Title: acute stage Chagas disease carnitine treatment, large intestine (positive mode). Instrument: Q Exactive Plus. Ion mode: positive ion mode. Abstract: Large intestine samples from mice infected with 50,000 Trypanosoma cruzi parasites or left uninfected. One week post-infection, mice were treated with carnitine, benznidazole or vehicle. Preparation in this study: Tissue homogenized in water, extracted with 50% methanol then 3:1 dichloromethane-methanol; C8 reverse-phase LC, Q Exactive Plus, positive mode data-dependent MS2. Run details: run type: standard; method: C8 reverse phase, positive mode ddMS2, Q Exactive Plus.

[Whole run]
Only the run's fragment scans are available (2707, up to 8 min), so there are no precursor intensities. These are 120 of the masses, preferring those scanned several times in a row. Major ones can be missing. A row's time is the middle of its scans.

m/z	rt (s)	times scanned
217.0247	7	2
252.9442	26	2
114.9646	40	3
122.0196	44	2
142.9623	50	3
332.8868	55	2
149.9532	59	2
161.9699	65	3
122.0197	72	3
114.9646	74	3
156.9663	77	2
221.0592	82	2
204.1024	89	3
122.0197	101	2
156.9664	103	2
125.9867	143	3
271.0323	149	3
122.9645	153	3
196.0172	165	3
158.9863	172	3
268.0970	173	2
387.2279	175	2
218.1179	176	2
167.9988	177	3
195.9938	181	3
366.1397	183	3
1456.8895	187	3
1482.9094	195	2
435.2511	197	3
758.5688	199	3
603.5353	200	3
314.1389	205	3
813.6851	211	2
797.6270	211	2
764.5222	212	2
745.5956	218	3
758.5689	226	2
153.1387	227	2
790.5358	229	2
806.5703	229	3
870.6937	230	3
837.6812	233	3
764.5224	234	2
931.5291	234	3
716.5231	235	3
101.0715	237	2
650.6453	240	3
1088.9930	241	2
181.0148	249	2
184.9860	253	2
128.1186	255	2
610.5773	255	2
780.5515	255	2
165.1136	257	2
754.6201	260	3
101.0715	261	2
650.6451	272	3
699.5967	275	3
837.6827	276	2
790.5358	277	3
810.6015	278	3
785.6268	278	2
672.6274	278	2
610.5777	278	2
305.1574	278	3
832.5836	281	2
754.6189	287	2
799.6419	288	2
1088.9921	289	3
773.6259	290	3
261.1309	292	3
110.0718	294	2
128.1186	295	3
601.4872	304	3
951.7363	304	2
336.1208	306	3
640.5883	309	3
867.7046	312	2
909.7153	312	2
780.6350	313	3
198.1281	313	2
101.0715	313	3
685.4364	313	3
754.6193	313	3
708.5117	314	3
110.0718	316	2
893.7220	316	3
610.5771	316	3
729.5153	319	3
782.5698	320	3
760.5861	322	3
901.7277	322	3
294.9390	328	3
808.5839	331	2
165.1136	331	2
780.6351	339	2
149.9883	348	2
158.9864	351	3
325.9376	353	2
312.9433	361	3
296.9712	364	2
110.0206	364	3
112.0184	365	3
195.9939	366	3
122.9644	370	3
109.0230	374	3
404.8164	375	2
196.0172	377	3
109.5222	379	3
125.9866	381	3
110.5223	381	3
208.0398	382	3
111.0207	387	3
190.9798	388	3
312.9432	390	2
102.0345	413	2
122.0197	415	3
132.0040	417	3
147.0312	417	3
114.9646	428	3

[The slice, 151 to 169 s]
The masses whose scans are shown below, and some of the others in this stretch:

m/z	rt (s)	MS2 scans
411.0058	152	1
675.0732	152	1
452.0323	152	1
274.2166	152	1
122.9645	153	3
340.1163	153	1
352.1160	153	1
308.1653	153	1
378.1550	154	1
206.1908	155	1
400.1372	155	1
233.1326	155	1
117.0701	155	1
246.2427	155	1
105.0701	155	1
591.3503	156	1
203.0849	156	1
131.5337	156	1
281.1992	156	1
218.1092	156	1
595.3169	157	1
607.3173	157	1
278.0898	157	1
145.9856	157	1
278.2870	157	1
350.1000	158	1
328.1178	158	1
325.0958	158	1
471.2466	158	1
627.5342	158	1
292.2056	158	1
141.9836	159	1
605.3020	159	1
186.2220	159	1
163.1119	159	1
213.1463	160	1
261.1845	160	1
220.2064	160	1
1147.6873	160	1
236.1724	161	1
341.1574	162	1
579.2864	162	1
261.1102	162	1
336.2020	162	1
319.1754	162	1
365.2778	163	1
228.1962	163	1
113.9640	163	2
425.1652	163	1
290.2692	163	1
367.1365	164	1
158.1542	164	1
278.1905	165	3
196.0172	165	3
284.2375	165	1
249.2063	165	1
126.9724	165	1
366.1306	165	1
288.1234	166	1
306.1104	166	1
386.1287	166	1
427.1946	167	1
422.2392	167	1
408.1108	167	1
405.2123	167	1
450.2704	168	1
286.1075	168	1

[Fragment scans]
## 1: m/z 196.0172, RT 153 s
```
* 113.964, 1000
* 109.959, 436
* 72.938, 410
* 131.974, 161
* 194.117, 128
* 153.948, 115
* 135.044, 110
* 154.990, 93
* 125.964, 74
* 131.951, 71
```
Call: Likely inorganic or metal-containing ion. (p = 0.80)

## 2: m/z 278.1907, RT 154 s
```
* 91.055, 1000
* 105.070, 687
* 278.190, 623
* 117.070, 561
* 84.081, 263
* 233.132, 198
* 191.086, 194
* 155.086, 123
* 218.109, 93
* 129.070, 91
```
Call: Level 2: Amitriptyline | C20H23N | [M+H]+ | C(CCN(C)C)=C1c2ccccc2CCc2ccccc21 A positional isomer or stereoisomer could give the same spectrum. Belongs to Benzenoids / Dibenzocycloheptenes.
Annotated peaks:
84.081 C5H10N+
91.055 C7H7+ benzyl/tropylium
105.070 C8H9+
117.070 C9H9+
129.070 C10H9+
155.086 C12H11+
191.086 C15H11+ loss of C5H13N
233.132 C18H17+ loss of C2H7N
278.190 C20H24N+ precursor

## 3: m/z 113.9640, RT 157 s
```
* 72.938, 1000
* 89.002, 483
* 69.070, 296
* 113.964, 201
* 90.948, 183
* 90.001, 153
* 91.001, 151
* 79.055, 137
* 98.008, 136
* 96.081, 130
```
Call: No confident match or formula.

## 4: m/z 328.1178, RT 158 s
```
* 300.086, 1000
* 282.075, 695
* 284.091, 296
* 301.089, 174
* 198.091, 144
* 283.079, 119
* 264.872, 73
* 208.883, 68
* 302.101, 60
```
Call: Ion formula probably C18H18NO5+. This ion alone may not settle the call.

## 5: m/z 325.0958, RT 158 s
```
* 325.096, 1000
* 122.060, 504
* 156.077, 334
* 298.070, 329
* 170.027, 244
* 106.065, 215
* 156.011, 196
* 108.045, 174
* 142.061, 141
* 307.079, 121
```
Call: Ion formula probably C13H17N4O4S+. This scan alone may not settle the call. (p = 0.69).
Annotated peaks:
106.065 C7H8N+
108.045 C6H6NO+
122.060 C7H8NO+
142.061 C5H8N3O2+
156.011 C6H6NO2S+
156.077 C6H10N3O2+
170.027 C7H8NO2S+
325.096 C13H17N4O4S+ precursor

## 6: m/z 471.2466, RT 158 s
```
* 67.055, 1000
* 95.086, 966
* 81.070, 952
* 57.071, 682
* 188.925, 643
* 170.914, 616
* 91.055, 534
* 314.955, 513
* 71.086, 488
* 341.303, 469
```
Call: Candidate ion formulas, none certain: C30H35N2OS+, score 0.09. Fragments with one fitting formula: 95.086 C7H11+, 91.055 C7H7+, 81.070 C6H9+, 71.086 C5H11+, 67.055 C5H7+. Often a marker: 91.055 (benzyl or tropylium); isomers are possible.

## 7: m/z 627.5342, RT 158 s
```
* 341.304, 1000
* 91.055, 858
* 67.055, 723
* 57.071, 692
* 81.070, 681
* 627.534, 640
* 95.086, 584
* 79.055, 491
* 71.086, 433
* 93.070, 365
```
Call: Fragments with one fitting formula: 95.086 C7H11+, 93.070 C7H9+, 91.055 C7H7+, 81.070 C6H9+, 79.055 C6H7+, 71.086 C5H11+, 67.055 C5H7+. Often a marker: 91.055 (benzyl or tropylium); isomers are possible.

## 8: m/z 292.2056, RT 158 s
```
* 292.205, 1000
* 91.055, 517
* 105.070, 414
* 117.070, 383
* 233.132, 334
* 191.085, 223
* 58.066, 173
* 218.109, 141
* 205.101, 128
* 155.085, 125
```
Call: Ion C21H26N+, likely [M+H]+ of C21H25N; structure open. (p = 0.94). Likely class: Dibenzocycloheptenes.
Structure candidates, most likely first:
CCN(C)CCC=C1c2ccccc2CCc2ccccc21 as [M+H]+, p=0.44
CC(C)NCCC=C1c2ccccc2CCc2ccccc21 as [M+H]+, p=0.17
C[N+](C)(C)CCC=C1c2ccccc2CCc2ccccc21 as [M]+, p=0.06
other, p=0.33
Annotated peaks:
58.066 C3H8N+
91.055 C7H7+
105.070 C8H9+
117.070 C9H9+
155.085 C12H11+
191.085 C15H11+
205.101 C16H13+ loss of C5H13N
218.109 C17H14+•
233.132 C18H17+ loss of C3H9N
292.205 C21H26N+ precursor

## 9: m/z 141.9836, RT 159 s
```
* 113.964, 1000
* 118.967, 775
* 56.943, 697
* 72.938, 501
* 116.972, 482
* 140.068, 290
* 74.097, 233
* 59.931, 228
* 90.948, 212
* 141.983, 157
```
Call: Likely inorganic or metal-containing ion. (p = 0.80)

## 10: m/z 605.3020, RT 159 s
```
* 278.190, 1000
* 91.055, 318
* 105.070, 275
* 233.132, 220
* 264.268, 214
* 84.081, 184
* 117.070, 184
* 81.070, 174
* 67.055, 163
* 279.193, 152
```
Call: Fragments with one fitting formula: 117.070 C9H9+, 105.070 C8H9+, 91.055 C7H7+, 84.081 C5H10N+, 81.070 C6H9+, 67.055 C5H7+. Often a marker: 91.055 (benzyl or tropylium), 84.081 (lysine or pipecolate immonium); isomers are possible.

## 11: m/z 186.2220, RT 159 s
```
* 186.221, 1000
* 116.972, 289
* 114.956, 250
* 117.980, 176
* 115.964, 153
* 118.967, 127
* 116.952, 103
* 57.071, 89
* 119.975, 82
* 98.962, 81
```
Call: Ion formula probably C12H28N+. This scan alone may not settle the call. Some main peaks are unassigned, so the spectrum may be mixed.

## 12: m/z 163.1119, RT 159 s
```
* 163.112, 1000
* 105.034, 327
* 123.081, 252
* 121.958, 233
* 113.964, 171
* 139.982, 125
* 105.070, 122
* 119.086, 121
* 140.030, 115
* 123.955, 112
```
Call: Ion C11H15O+, likely [M+H]+ of C11H14O; structure open. (p = 0.74).
Annotated peaks:
105.034 C7H5O+ loss of C4H10
105.070 C8H9+ loss of C3H6O
119.086 C9H11+ loss of C2H4O
123.081 C8H11O+ loss of C3H4
163.112 C11H15O+ precursor

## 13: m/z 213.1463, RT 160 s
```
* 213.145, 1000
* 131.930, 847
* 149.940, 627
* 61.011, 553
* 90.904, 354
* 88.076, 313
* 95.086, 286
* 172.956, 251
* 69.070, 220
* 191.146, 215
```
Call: Unassigned.

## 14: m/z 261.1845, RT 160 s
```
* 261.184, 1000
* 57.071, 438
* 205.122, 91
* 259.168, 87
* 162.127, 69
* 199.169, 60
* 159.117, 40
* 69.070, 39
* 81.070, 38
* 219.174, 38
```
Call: Ion formula probably C17H25O2+. (p = 0.71).
Annotated peaks:
57.071 C4H9+
69.070 C5H9+
81.070 C6H9+
159.117 C12H15+
205.122 C13H17O2+ loss of C4H8
219.174 C15H23O+ loss of C2H2O
261.184 C17H25O2+ precursor

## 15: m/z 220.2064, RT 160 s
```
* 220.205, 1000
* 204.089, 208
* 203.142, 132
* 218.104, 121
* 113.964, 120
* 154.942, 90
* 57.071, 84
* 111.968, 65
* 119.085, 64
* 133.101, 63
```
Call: Ion formula probably C15H26N+.

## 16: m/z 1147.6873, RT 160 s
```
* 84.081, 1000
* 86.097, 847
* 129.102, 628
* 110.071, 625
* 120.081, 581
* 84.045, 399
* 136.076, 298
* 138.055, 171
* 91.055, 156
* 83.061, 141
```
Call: Fragments with one fitting formula: 138.055 C7H8NO2+, 136.076 C8H10NO+, 129.102 C6H13N2O+, 120.081 C8H10N+, 110.071 C5H8N3+, 91.055 C7H7+, 86.097 C5H12N+, 84.081 C5H10N+, 84.045 C4H6NO+, 83.061 C4H7N2+. Often a marker: 136.076 (tyrosine immonium), 120.081 (phenylalanine immonium), 110.071 (histidine immonium); isomers are possible.

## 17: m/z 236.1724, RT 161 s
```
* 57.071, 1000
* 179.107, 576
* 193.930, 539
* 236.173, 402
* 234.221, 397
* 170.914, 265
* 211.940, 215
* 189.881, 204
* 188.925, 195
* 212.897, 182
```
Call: Ion formula probably C15H23O2+. What was isolated is the M+1 isotope of that ion.

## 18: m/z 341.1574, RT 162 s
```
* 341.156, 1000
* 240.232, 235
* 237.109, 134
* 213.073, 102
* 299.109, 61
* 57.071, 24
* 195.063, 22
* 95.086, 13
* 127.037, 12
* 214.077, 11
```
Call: Ion C15H26NaO7+, likely [M+Na]+ of C15H26O7; structure open.

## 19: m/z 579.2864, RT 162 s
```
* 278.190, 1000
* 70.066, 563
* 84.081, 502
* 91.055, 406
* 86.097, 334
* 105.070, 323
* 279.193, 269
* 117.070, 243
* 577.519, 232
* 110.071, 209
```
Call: Fragments with one fitting formula: 117.070 C9H9+, 110.071 C5H8N3+, 105.070 C8H9+, 91.055 C7H7+, 86.097 C5H12N+, 84.081 C5H10N+, 70.066 C4H8N+. Often a marker: 110.071 (histidine immonium), 91.055 (benzyl or tropylium), 84.081 (lysine or pipecolate immonium); isomers are possible.

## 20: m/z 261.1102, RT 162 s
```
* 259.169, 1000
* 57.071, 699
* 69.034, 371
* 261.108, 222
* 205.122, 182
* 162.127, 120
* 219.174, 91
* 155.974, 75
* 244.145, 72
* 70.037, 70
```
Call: Ion formula probably C13H18NaO4+. This scan alone may not settle the call. (p = 0.75).
Annotated peaks:
57.071 C4H9+
69.034 C4H5O+
261.108 C13H18NaO4+ precursor

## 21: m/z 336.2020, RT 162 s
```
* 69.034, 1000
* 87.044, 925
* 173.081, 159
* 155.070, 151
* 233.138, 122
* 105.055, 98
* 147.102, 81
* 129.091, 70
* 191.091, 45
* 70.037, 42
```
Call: Appears at about the same time as scan 18, and the two masses fit one molecule, C15H26O7, as [M+Na]+ there and [M+NH4]+ here. That would make the ion C15H30NO7+.
Structure candidates for C15H26O7 [M+NH4]+, most likely first:
CC(O)CC(=O)OC(C)CC(=O)OC(C)CC(=O)OC(C)C (in silico), p=0.12
other, p=0.88
Annotated peaks:
69.034 C4H5O+
87.044 C4H7O2+
105.055 C4H9O3+
129.091 C7H13O2+
147.102 C7H15O3+
155.070 C8H11O3+
173.081 C8H13O4+
191.091 C8H15O5+

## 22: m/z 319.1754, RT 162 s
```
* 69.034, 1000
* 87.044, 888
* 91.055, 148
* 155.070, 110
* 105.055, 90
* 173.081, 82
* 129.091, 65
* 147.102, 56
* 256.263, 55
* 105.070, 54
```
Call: Appears at about the same time as scan 18, and together they fit one molecule, C15H26O7, as [M+Na]+ there and [M+H]+ here. The ion is then C15H27O7+.
Structure candidates for C15H26O7 [M+H]+, most likely first:
CC(O)CC(=O)OC(C)CC(=O)OC(C)CC(=O)OC(C)C (in silico), p=0.18
other, p=0.82
Annotated peaks:
69.034 C4H5O+
87.044 C4H7O2+
91.055 C7H7+
105.055 C4H9O3+
105.070 C8H9+
129.091 C7H13O2+
147.102 C7H15O3+
155.070 C8H11O3+
173.081 C8H13O4+

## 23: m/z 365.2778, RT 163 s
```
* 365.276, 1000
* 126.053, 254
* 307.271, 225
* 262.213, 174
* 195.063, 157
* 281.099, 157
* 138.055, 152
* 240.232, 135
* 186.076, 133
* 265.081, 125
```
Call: [M+Na]+ of C19H38N2O3; a weak lead is Lauramidopropyl betaine, CCCCCCCCCCCC(=O)NCCC[N+](C)(C)CC(=O)[O-] or something close to it.

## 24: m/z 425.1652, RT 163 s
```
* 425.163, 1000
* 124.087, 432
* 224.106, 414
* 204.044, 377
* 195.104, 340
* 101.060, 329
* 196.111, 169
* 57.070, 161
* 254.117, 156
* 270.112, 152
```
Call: Candidate ion formulas, none certain: C22H25N4O3S+, score 0.09. Losses from the precursor: C12H20O10 to 101.060. Fragments with one fitting formula: 124.087 C6H10N3+, 101.060 C5H9O2+, 57.070 C4H9+.

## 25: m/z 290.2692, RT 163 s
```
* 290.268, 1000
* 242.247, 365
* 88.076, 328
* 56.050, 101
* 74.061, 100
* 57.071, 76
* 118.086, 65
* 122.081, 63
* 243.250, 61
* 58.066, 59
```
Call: Ion C16H36NO3+, likely [M+H]+ of C16H35NO3; structure open. (p = 0.89). Likely class: Organonitrogen compounds.
Structure candidates for C16H35NO3 [M+H]+, most likely first:
N,N-bis(2-hydroxyethyl)dodecan-1-amine oxide, CCCCCCCCCCCC[N+]([O-])(CCO)CCO, p=0.49
other, p=0.51
Annotated peaks:
56.050 C3H6N+
57.071 C4H9+
58.066 C3H8N+
74.061 C3H8NO+
88.076 C4H10NO+
118.086 C5H12NO2+
122.081 C4H12NO3+
242.247 C15H32NO+ loss of CH4O2
290.268 C16H36NO3+ precursor

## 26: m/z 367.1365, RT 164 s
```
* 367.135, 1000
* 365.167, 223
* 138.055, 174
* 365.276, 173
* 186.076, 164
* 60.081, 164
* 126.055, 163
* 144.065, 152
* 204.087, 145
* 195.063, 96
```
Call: Fragments with one fitting formula: 144.065 C6H10NO3+, 138.055 C7H8NO2+.

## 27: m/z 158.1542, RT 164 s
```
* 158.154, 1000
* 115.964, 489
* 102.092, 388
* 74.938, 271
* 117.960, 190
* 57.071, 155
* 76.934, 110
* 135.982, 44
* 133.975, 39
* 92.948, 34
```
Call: The ion is C9H20NO+. This scan alone may not settle the call.

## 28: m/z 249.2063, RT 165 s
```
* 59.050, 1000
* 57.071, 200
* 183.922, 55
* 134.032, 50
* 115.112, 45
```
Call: Ion C13H29O4+, likely [M+H]+ of C13H28O4; structure open. (p = 0.97). Likely class: Organooxygen compounds.
Structure candidates for C13H28O4 [M+H]+, most likely first:
Tri(propylene glycol) butyl ether, CCCCOCC(C)OCC(C)OCC(C)O, p=0.11
2-[2-(2-butoxypropoxy)propoxy]propan-1-ol, CCCCOC(C)COC(C)COC(C)CO, p=0.04
3-[3-(3-butoxypropoxy)propoxy]propan-1-ol, CCCCOCCCOCCCOCCCO, p=0.03
other, p=0.82
Annotated peaks:
57.071 C4H9+
59.050 C3H7O+
115.112 C7H15O+

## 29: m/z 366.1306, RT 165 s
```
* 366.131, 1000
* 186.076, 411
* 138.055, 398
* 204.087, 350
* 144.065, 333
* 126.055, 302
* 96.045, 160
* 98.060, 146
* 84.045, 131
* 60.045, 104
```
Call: Candidate ion formulas, none certain: C16H20N3O7+, score 0.12. Fragments with one fitting formula: 144.065 C6H10NO3+, 138.055 C7H8NO2+, 126.055 C6H8NO2+, 98.060 C5H8NO+, 96.045 C5H6NO+, 84.045 C4H6NO+. Often a marker: 84.045 (glutamate or glutamine fragment); isomers are possible.

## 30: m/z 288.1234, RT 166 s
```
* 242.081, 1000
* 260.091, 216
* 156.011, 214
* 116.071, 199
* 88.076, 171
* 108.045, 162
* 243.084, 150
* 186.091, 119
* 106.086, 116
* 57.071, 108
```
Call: Ion C16H18NO4+, likely [M+H]+ of C16H17NO4; structure open. (p = 0.93).
Annotated peaks:
57.071 C4H9+
88.076 C4H10NO+
106.086 C4H12NO2+
108.045 C6H6NO+
116.071 C5H10NO2+
186.091 C12H12NO+
242.081 C14H12NO3+ loss of C2H6O
260.091 C14H14NO4+ loss of C2H4

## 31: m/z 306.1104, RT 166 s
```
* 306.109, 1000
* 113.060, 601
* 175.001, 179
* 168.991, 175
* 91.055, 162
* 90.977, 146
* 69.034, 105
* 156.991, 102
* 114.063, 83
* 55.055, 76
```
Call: Candidate ion formulas, none certain: C12H21NO6P+, score 0.38; C13H21ClNO5+, score 0.08. Fragments with one fitting formula: 113.060 C6H9O2+, 91.055 C7H7+, 69.034 C4H5O+, 55.055 C4H7+. Often a marker: 91.055 (benzyl or tropylium); isomers are possible.

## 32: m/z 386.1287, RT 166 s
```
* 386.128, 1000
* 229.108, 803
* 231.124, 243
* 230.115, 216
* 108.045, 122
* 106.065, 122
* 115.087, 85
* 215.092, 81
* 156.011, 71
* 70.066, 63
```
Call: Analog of Sulfapyrazole (Cc1cc(NS(=O)(=O)c2ccc(N)cc2)n(-c2ccccc2)n1); mass difference +57.0215, +C2H3NO. 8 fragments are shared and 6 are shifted. That gives C18H19N5O3S ([M+H]+). Treat the relationship as a lead only.
Annotated peaks:
106.065 C7H8N+
108.045 C6H6NO+
156.011 C6H6NO2S+
215.092 C11H11N4O+
229.108 C12H13N4O+
231.124 C12H15N4O+
386.128 C18H20N5O3S+ precursor

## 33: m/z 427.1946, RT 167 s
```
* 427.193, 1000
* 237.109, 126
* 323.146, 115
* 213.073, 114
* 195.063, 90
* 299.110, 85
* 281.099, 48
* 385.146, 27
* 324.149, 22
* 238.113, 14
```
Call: Ion C19H32NaO9+, likely [M+Na]+ of C19H32O9; structure open. (p = 0.96).
Structure candidates for C19H32O9 [M+Na]+, most likely first:
CC(O)CC(=O)OC(C)CC(=O)OC(C)CC(=O)OC(C)CC(=O)OC(C)C (in silico), p=0.20
other, p=0.80
Annotated peaks:
195.063 C8H12NaO4+
213.073 C8H14NaO5+
237.109 C11H18NaO4+
281.099 C12H18NaO6+
299.110 C12H20NaO7+
427.193 C19H32NaO9+ precursor

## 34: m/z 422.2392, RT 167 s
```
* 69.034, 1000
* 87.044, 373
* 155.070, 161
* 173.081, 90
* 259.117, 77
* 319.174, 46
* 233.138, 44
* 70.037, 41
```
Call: Elutes with scan 33, and the two masses fit one molecule, C19H32O9, as [M+Na]+ there and [M+NH4]+ here. The ion is then C19H36NO9+.
Annotated peaks:
69.034 C4H5O+
87.044 C4H7O2+
155.070 C8H11O3+
173.081 C8H13O4+
233.138 C11H21O5+

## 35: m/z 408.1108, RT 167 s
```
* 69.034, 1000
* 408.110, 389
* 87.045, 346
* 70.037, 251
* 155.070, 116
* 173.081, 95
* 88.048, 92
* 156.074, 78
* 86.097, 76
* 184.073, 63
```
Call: Appears at about the same time as scan 32, and together they fit one molecule, C18H19N5O3S, as [M+H]+ there and [M+Na]+ here. The ion is then C18H19N5NaO3S+.
Annotated peaks:
69.034 C4H5O+
86.097 C5H12N+
87.045 C4H7O2+
155.070 C8H11O3+
408.110 C18H19N5NaO3S+ precursor

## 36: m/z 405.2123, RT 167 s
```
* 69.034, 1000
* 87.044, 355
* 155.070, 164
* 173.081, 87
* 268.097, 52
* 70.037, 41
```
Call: Elutes with scan 33, and together they fit one molecule, C19H32O9, as [M+Na]+ there and [M+H]+ here. So this ion is probably C19H33O9+.
Structure candidates for C19H32O9 [M+H]+, most likely first:
CC(O)CC(=O)OC(C)CC(=O)OC(C)CC(=O)OC(C)CC(=O)OC(C)C (in silico), p=0.20
other, p=0.80
Annotated peaks:
69.034 C4H5O+
87.044 C4H7O2+
155.070 C8H11O3+
173.081 C8H13O4+

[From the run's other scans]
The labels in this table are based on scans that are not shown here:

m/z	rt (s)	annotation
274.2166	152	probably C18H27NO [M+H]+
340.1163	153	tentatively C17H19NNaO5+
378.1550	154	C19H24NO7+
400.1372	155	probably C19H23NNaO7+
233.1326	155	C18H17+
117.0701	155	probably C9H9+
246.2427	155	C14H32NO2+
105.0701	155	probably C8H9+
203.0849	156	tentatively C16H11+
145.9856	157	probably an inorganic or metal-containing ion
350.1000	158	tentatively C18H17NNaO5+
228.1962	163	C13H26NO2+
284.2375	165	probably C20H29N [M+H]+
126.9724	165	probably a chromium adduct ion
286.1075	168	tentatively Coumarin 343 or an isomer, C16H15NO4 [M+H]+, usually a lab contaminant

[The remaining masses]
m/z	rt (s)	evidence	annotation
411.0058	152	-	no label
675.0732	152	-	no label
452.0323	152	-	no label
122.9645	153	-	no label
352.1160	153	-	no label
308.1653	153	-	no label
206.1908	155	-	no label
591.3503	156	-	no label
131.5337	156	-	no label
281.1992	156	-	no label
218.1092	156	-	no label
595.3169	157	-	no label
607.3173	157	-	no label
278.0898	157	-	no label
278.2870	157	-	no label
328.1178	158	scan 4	tentatively C18H18NO5+
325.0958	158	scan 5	tentatively C13H17N4O4S+
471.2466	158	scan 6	no label
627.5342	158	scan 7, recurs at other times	no label (perhaps background, or a peak's tail)
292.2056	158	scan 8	probably C21H25N [M+H]+
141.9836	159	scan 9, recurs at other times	probably an inorganic or metal-containing ion (perhaps background, or a peak's tail)
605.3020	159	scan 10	no label
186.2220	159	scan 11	tentatively C12H28N+ (the spectrum may be mixed)
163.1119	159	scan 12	probably C11H14O [M+H]+
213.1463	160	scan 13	no label
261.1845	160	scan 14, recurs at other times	tentatively C17H25O2+ (perhaps background, or a peak's tail)
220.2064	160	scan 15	tentatively C15H26N+
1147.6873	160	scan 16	no label
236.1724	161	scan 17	perhaps an isotope peak of C15H23O2+
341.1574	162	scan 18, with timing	probably [M+Na]+ of the molecule that gives 319.1754 (C15H26O7)
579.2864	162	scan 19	no label
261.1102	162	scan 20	tentatively C13H18NaO4+
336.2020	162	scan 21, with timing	probably [M+NH4]+ of the molecule that gives 319.1754 (C15H26O7)
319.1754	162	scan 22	probably C15H26O7 [M+H]+
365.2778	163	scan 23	tentatively Lauramidopropyl betaine or an isomer, C19H38N2O3 [M+Na]+, usually a lab contaminant
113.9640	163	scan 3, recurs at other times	no label (perhaps background, or a peak's tail)
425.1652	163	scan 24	no label
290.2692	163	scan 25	probably C16H35NO3 [M+H]+
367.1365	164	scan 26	no label
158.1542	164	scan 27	probably C9H20NO+
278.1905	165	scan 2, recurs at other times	putatively Amitriptyline, C20H23N [M+H]+ (perhaps background, or a peak's tail)
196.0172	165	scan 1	probably an inorganic or metal-containing ion
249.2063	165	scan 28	probably C13H28O4 [M+H]+
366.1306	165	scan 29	no label
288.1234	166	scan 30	probably C16H17NO4 [M+H]+
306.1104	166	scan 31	no label
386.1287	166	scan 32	probably C18H19N5O3S [M+H]+
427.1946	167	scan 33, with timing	probably [M+Na]+ of the molecule that gives 405.2123 (C19H32O9)
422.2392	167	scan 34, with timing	probably [M+NH4]+ of the molecule that gives 405.2123 (C19H32O9)
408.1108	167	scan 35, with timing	probably [M+Na]+ of the molecule that gives 386.1287 (C18H19N5O3S)
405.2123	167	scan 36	probably C19H32O9 [M+H]+
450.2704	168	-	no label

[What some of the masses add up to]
- At 162 s, 3 masses probably come from one molecule, C15H26O7: 319.1754 [M+H]+, 341.1574 [M+Na]+ and 336.2020 [M+NH4]+.
- At 166 s, 2 masses probably come from one molecule, C18H19N5O3S: 386.1287 [M+H]+ and 408.1108 [M+Na]+.
- At 167 s, 3 masses probably come from one molecule, C19H32O9: 405.2123 [M+H]+, 427.1946 [M+Na]+ and 422.2392 [M+NH4]+.